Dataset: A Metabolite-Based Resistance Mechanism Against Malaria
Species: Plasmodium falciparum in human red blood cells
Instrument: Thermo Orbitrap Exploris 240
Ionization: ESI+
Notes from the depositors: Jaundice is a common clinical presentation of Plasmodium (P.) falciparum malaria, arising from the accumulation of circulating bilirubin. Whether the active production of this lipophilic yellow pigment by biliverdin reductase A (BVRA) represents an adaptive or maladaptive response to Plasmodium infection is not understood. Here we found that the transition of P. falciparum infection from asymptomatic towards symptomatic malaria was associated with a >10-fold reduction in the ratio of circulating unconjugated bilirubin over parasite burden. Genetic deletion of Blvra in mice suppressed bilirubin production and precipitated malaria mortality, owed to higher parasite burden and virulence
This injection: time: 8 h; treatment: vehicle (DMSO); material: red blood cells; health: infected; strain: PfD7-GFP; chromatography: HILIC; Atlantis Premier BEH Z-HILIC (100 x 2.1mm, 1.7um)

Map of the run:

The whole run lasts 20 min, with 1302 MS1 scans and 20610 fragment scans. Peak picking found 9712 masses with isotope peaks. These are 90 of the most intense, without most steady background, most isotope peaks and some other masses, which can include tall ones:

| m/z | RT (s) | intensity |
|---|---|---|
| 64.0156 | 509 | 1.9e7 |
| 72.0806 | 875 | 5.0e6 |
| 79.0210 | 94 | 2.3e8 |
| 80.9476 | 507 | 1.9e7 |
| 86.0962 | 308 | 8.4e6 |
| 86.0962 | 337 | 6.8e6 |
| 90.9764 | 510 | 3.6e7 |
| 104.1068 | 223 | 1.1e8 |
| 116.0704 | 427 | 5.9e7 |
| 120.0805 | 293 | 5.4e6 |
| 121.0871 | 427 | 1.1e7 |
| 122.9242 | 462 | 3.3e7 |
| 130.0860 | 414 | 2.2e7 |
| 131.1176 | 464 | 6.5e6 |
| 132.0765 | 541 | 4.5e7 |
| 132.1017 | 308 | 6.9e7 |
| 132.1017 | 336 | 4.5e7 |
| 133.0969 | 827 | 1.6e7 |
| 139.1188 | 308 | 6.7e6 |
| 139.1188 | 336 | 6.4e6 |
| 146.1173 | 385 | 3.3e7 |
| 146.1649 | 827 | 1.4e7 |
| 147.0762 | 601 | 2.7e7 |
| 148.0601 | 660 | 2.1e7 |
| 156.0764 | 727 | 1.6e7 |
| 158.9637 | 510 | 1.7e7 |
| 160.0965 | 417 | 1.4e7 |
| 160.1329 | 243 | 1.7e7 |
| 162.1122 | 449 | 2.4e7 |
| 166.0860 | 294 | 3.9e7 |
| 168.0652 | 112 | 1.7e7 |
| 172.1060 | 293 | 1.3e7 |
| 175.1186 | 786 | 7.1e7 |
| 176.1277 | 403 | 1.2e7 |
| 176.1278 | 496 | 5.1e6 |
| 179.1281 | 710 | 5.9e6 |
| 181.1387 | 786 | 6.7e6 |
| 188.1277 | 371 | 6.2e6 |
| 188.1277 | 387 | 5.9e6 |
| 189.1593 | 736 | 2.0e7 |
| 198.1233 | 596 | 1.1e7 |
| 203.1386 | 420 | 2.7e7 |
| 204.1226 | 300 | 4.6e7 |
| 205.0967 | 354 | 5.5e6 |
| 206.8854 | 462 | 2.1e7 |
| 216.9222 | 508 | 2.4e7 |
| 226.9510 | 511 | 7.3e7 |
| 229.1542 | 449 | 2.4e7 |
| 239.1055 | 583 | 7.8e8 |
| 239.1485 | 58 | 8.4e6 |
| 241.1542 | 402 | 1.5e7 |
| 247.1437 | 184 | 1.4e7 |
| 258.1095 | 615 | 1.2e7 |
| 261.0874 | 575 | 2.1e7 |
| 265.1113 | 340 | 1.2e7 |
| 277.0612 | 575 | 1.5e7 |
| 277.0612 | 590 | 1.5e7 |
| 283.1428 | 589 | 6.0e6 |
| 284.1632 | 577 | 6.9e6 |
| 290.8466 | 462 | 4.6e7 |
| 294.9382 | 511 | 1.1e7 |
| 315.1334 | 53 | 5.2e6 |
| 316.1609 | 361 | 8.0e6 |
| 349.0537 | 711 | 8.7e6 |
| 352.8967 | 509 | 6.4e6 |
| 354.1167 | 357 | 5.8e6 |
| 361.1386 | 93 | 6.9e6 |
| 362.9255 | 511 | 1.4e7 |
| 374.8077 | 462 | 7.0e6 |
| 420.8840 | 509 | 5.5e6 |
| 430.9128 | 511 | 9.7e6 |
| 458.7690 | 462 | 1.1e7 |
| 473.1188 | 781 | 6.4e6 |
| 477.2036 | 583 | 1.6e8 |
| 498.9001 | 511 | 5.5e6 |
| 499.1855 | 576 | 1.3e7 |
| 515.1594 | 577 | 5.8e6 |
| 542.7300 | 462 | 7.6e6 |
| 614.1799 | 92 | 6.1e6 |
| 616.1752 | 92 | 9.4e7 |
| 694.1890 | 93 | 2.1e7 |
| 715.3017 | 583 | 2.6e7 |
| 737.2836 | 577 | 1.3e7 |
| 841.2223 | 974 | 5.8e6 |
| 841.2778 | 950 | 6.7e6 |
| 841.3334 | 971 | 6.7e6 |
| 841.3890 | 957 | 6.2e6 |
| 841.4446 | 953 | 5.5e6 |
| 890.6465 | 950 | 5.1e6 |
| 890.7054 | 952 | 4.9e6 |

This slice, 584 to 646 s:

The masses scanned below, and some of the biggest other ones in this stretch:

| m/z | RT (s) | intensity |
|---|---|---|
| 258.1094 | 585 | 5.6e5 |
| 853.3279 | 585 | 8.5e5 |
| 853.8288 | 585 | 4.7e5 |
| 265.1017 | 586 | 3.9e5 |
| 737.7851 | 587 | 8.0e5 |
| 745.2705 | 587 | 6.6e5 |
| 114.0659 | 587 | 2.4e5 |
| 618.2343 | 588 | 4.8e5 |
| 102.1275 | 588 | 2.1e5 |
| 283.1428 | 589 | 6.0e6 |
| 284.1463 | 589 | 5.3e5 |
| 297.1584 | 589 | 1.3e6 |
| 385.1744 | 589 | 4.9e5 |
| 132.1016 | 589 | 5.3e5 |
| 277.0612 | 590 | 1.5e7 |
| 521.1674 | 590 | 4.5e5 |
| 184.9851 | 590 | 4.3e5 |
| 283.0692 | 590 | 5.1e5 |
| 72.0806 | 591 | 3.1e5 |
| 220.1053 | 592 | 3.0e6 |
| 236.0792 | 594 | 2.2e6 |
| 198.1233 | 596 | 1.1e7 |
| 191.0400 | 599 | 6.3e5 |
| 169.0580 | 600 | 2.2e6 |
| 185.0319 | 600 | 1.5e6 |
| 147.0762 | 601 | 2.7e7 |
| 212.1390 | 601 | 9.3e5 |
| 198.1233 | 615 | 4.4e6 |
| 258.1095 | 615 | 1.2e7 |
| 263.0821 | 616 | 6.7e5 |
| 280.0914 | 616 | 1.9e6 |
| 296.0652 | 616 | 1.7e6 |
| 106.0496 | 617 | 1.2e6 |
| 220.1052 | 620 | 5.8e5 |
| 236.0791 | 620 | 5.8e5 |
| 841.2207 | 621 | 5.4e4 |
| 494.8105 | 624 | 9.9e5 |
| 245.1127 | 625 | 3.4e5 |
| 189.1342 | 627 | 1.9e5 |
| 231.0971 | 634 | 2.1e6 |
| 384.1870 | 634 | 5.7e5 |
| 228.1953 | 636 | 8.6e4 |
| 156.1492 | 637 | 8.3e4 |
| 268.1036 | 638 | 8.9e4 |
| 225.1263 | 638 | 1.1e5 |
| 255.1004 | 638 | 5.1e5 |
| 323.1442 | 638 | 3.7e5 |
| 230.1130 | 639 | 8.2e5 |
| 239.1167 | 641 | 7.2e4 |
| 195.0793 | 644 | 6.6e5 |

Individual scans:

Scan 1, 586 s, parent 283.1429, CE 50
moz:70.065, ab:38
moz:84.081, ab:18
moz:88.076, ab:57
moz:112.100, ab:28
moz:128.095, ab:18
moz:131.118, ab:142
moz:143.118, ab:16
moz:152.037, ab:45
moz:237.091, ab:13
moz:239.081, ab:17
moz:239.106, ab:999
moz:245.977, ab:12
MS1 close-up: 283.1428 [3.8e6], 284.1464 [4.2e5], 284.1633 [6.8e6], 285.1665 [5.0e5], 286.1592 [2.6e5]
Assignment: By mass alone: 131.118 C6H15N2O+, 88.076 C4H10NO+. Formula candidates: C17H19N2O2+, score 0.44. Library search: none.

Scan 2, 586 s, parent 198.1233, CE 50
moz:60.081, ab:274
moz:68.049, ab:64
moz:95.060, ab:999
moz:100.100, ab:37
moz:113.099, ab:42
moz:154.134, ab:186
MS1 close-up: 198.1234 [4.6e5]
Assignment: Likely Hercynine, C[N+](C)(C)C(Cc1cnc[nH]1)C(=O)[O-] (C9H15N3O2, [M+H]+). Likely class: Carboxylic acids and derivatives.
Peak formulas, by exact mass: 154.134 C8H16N3+; 95.060 C5H7N2+; 68.049 C4H6N+; 60.081 C3H10N+ protonated trimethylamine
Candidates for C9H15N3O2 [M+H]+, with the chance of each: Hercynine, C[N+](C)(C)C(Cc1cnc[nH]1)C(=O)[O-] 0.71; other 0.29

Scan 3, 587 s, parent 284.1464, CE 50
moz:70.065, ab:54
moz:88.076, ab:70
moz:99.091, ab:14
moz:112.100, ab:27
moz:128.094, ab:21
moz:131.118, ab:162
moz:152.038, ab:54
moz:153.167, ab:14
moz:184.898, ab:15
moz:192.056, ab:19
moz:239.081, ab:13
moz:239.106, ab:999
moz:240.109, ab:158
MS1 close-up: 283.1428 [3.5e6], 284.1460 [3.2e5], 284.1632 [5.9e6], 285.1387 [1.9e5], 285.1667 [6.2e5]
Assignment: By mass alone: 131.118 C6H15N2O+, 88.076 C4H10NO+, 70.065 C4H8N+. No formula scored well. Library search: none. The spectrum may be mixed.

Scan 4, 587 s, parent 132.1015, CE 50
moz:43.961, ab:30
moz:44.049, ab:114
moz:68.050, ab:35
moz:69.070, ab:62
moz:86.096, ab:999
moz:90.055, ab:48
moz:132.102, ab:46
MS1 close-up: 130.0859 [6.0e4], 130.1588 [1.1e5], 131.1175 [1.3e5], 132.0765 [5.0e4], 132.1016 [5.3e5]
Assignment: Likely Leucine, CC(C)CC(N)C(=O)O or a close isomer (C6H13NO2, [M+H]+). Likely class: Carboxylic acids and derivatives.
Peak formulas, by exact mass: 132.102 C6H14NO2+ precursor; 90.055 C3H8NO2+; 86.096 C5H12N+; 69.070 C5H9+; 44.049 C2H6N+

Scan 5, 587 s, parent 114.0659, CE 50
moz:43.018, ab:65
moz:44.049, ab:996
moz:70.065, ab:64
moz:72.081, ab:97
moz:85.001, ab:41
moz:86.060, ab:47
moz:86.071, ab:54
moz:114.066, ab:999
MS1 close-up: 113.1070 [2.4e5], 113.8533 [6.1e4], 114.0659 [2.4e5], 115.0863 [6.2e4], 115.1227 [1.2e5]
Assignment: Likely Creatinine, CN1CC(=O)NC1=N (C4H7N3O, [M+H]+). Likely class: Carboxylic acids and derivatives.
Peak formulas, by exact mass: 114.066 C4H8N3O+ precursor; 86.071 C3H8N3+; 44.049 C2H6N+; 43.018 C2H3O+
Candidates for C4H7N3O [M+H]+, with the chance of each: Creatinine, CN1CC(=O)NC1=N 0.87; other 0.13

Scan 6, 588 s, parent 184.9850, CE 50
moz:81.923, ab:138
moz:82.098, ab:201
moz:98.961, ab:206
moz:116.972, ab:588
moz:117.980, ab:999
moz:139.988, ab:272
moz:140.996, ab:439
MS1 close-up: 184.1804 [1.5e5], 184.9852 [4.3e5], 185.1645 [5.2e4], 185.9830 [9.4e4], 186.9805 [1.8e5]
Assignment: Reads as inorganic or metal-containing ion.

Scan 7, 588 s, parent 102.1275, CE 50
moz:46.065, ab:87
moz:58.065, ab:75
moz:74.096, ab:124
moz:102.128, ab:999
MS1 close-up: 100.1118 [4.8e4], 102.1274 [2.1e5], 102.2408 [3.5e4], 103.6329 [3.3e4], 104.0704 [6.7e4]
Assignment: Likely Triethylamine, CCN(CC)CC (C6H15N, [M+H]+). Likely class: Organonitrogen compounds.
Peak formulas, by exact mass: 102.128 C6H16N+ precursor; 74.096 C4H12N+; 58.065 C3H8N+; 46.065 C2H8N+
Candidates for C6H15N [M+H]+, with the chance of each: Triethylamine, CCN(CC)CC 0.71; other 0.29

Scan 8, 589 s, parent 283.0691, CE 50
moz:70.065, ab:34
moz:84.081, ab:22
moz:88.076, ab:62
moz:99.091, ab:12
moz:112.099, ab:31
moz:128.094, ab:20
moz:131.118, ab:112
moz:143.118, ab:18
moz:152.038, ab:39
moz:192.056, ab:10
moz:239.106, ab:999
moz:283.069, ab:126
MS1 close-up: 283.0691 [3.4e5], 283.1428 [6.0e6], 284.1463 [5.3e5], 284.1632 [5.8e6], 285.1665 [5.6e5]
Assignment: By mass alone: 131.118 C6H15N2O+, 88.076 C4H10NO+. No formula scored well. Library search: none. The spectrum may be mixed.

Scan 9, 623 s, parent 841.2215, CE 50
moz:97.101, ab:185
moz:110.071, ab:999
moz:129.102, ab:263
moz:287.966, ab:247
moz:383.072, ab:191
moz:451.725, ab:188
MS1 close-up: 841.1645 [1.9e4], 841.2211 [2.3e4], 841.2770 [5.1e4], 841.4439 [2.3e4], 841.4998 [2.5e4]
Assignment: By mass alone: 129.102 C6H13N2O+, 110.071 C5H8N3+, 97.101 C7H13+. Commonly read as 110.071 (histidine immonium), though other structures fit. No formula scored well. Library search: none. The spectrum may be mixed.

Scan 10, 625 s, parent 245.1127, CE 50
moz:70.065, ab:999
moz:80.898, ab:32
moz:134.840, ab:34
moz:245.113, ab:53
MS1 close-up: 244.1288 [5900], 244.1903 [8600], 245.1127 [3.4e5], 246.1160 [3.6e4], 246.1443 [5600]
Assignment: The ion is C10H17N2O5+. Likely class: Carboxylic acids and derivatives.
Peak formulas, by exact mass: 245.113 C10H17N2O5+ precursor; 70.065 C4H8N+
Candidates for C10H16N2O5 [M+H]+, with the chance of each: Prolylglutamic acid, O=C(O)CCC(NC(=O)C1CCCN1)C(=O)O 0.37; other 0.63

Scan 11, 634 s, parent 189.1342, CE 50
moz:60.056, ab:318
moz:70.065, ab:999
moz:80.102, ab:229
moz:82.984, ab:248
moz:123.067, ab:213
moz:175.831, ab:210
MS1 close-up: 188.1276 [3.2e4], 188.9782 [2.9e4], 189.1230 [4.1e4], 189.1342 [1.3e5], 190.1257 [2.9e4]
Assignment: The ion is C7H17N4O2+.
Peak formulas, by exact mass: 123.067 C5H7N4+; 70.065 C4H8N+
Candidates for C7H16N4O2 [M+H]+, with the chance of each: Arginine methyl ester, COC(=O)C(N)CCCN=C(N)N 0.04; Targinine, CNC(=N)NCCCC(N)C(=O)O 0.03; CC(=O)NC(CCCO)NC(=N)N (in silico) 0.03; other 0.90

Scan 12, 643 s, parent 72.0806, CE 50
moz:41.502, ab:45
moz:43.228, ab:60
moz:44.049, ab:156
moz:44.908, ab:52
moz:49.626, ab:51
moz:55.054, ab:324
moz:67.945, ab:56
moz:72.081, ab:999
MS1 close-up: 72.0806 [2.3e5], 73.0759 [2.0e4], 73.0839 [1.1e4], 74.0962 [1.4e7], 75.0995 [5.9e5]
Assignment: Ion C4H10N+, likely [M+H]+ of C4H9N; structure open.
Peak formulas, by exact mass: 72.081 C4H10N+ precursor; 55.054 C4H7+; 44.049 C2H6N+
Candidates for C4H9N [M+H]+, with the chance of each: Pyrrolidine, C1CCNC1 0.18; other 0.82

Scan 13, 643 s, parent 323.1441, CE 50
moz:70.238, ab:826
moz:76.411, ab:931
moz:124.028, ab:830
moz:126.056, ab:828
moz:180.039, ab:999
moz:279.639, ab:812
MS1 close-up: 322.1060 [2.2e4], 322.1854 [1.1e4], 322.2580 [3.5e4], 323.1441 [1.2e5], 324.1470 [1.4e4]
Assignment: Ion formula probably C12H23N2O8+. A better scan would help confirm this. Much of the strong signal is not assigned to this ion.

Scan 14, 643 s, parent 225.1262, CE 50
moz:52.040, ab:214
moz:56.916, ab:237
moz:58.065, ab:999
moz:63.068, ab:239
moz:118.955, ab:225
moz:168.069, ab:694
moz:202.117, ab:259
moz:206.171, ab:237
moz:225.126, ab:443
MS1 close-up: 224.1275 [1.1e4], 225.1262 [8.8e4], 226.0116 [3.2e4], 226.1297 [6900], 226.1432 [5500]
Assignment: The ion is C8H21N2O3S+. Likely class: Organic sulfonic acids and derivatives. A better scan would help confirm this.
Peak formulas, by exact mass: 225.126 C8H21N2O3S+ precursor; 168.069 C5H14NO3S+; 58.065 C3H8N+

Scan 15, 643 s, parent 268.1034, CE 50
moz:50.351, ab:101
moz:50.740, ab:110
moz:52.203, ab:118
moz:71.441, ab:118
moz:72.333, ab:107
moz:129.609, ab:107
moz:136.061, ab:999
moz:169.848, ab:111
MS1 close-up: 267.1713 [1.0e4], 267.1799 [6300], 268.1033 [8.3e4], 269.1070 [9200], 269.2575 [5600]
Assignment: The ion is C10H14N5O4+. A better scan would help confirm this.
Peak formulas, by exact mass: 136.061 C5H6N5+
Candidates for C10H13N5O4 [M+H]+, with the chance of each: 2-(hydroxymethyl)-5-(2-imino-1H-purin-9-yl)oxolane-3,4-diol, N=c1nc2c(c[nH]1)ncn2C1OC(CO)C(O)C1O 0.14; Adenosine, Nc1ncnc2c1ncn2C1OC(CO)C(O)C1O 0.04; 2-(6-aminopurin-9-yl)oxane-3,4,5-triol, Nc1ncnc2c1ncn2C1OCC(O)C(O)C1O 0.04; other 0.78

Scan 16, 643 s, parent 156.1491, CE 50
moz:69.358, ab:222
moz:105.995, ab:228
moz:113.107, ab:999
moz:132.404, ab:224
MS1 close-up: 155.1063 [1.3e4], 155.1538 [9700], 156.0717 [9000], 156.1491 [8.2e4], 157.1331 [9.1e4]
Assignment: Ion C8H18N3+, likely [M+H]+ of C8H17N3; structure open. A better scan would help confirm this.
Peak formulas, by exact mass: 113.107 C6H13N2+

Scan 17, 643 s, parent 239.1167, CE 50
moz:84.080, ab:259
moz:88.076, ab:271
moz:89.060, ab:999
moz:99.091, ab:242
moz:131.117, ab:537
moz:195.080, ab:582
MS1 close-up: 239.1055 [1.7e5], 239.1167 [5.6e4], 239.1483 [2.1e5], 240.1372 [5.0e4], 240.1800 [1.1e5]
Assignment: By mass alone: 131.117 C6H15N2O+, 99.091 C5H11N2+, 89.060 C4H9O2+, 88.076 C4H10NO+, 84.080 C5H10N+. Commonly read as 89.060 (polyethylene glycol unit), 84.080 (lysine or pipecolate immonium), though other structures fit. Formula candidates: C7H19N4O3S+, score 0.08. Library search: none. The spectrum may be mixed.

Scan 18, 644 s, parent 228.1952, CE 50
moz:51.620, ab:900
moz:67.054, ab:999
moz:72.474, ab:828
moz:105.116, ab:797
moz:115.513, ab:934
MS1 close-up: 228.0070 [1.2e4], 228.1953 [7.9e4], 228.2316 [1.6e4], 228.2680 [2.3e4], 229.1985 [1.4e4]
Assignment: The ion is C13H26NO2+. A better scan would help confirm this. Much of the strong signal is not assigned to this ion.

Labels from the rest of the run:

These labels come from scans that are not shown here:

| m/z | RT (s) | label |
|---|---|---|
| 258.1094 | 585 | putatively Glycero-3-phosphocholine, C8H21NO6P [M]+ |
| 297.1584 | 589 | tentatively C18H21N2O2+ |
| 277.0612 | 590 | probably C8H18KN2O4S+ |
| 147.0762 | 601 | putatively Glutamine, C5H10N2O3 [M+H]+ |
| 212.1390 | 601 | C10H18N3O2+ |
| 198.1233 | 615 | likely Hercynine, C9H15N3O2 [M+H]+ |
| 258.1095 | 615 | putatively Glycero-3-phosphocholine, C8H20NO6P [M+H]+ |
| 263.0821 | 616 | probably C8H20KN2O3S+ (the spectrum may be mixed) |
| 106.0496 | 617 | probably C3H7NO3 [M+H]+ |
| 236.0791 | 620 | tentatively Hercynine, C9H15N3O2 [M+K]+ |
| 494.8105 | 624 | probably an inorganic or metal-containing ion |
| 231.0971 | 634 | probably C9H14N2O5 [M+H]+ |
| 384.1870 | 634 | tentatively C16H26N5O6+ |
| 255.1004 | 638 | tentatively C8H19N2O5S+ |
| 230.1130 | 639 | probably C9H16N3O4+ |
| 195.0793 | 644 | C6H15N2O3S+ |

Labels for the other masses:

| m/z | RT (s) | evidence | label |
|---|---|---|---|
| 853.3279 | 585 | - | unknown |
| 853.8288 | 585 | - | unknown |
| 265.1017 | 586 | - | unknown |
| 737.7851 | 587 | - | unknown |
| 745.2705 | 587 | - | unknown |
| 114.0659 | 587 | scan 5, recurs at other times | likely Creatinine, C4H7N3O [M+H]+ (perhaps background, or a peak's tail) |
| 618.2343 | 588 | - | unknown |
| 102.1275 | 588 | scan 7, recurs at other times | likely Triethylamine, C6H15N [M+H]+, usually a lab contaminant (perhaps background, or a peak's tail) |
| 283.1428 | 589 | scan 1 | unknown |
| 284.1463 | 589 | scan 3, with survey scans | probably an isotope peak of 283.1428 |
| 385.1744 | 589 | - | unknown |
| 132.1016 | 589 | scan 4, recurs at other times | likely Leucine or an isomer, C6H13NO2 [M+H]+ (perhaps background, or a peak's tail) |
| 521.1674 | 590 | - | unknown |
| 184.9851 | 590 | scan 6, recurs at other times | probably an inorganic or metal-containing ion (perhaps background, or a peak's tail) |
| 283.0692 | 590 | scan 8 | unknown |
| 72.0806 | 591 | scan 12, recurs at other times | probably C4H9N [M+H]+ (perhaps background, or a peak's tail) |
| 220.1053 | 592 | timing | probably [M+Na]+ of the molecule that gives 198.1233 (likely Hercynine) |
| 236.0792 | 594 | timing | probably [M+K]+ of the molecule that gives 198.1233 (likely Hercynine) |
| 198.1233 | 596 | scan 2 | likely Hercynine, C9H15N3O2 [M+H]+ |
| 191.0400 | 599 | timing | probably [M+2Na-H]+ of the molecule that gives 147.0762 (putatively Glutamine) |
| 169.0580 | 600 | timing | probably [M+Na]+ of the molecule that gives 147.0762 (putatively Glutamine) |
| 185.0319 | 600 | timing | probably [M+K]+ of the molecule that gives 147.0762 (putatively Glutamine) |
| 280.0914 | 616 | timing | probably [M+Na]+ of the molecule that gives 258.1095 (putatively Glycero-3-phosphocholine) |
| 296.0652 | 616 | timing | probably [M+K]+ of the molecule that gives 258.1095 (putatively Glycero-3-phosphocholine) |
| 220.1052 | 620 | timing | probably [M+Na]+ of the molecule that gives 236.0791 (tentatively Hercynine) |
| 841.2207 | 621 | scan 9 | unknown |
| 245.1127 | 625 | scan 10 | C10H17N2O5+ |
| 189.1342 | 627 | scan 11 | C7H17N4O2+ |
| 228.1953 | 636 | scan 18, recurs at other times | probably C13H26NO2+ (the spectrum may be mixed) (perhaps background, or a peak's tail) |
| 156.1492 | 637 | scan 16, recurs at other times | probably C8H17N3 [M+H]+ (perhaps background, or a peak's tail) |
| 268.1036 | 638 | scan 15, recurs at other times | probably C10H14N5O4+ (perhaps background, or a peak's tail) |
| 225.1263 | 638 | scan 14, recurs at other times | probably C8H21N2O3S+ (perhaps background, or a peak's tail) |
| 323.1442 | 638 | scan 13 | tentatively C12H23N2O8+ (the spectrum may be mixed) |
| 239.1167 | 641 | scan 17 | unknown |

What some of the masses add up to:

- At 596 s, 3 masses probably come from one molecule, likely Hercynine (C9H15N3O2): 198.1233 [M+H]+, 220.1053 [M+Na]+ and 236.0792 [M+K]+.
- At 601 s, 4 masses probably come from one molecule, putatively Glutamine (C5H10N2O3): 147.0762 [M+H]+, 169.0580 [M+Na]+, 185.0319 [M+K]+ and 191.0400 [M+2Na-H]+.
- At 615 s, 3 masses probably come from one molecule, putatively Glycero-3-phosphocholine (C8H20NO6P): 258.1095 [M+H]+, 280.0914 [M+Na]+ and 296.0652 [M+K]+.
- At 620 s, 2 masses probably come from one molecule, tentatively Hercynine (C9H15N3O2): 236.0791 [M+K]+ and 220.1052 [M+Na]+.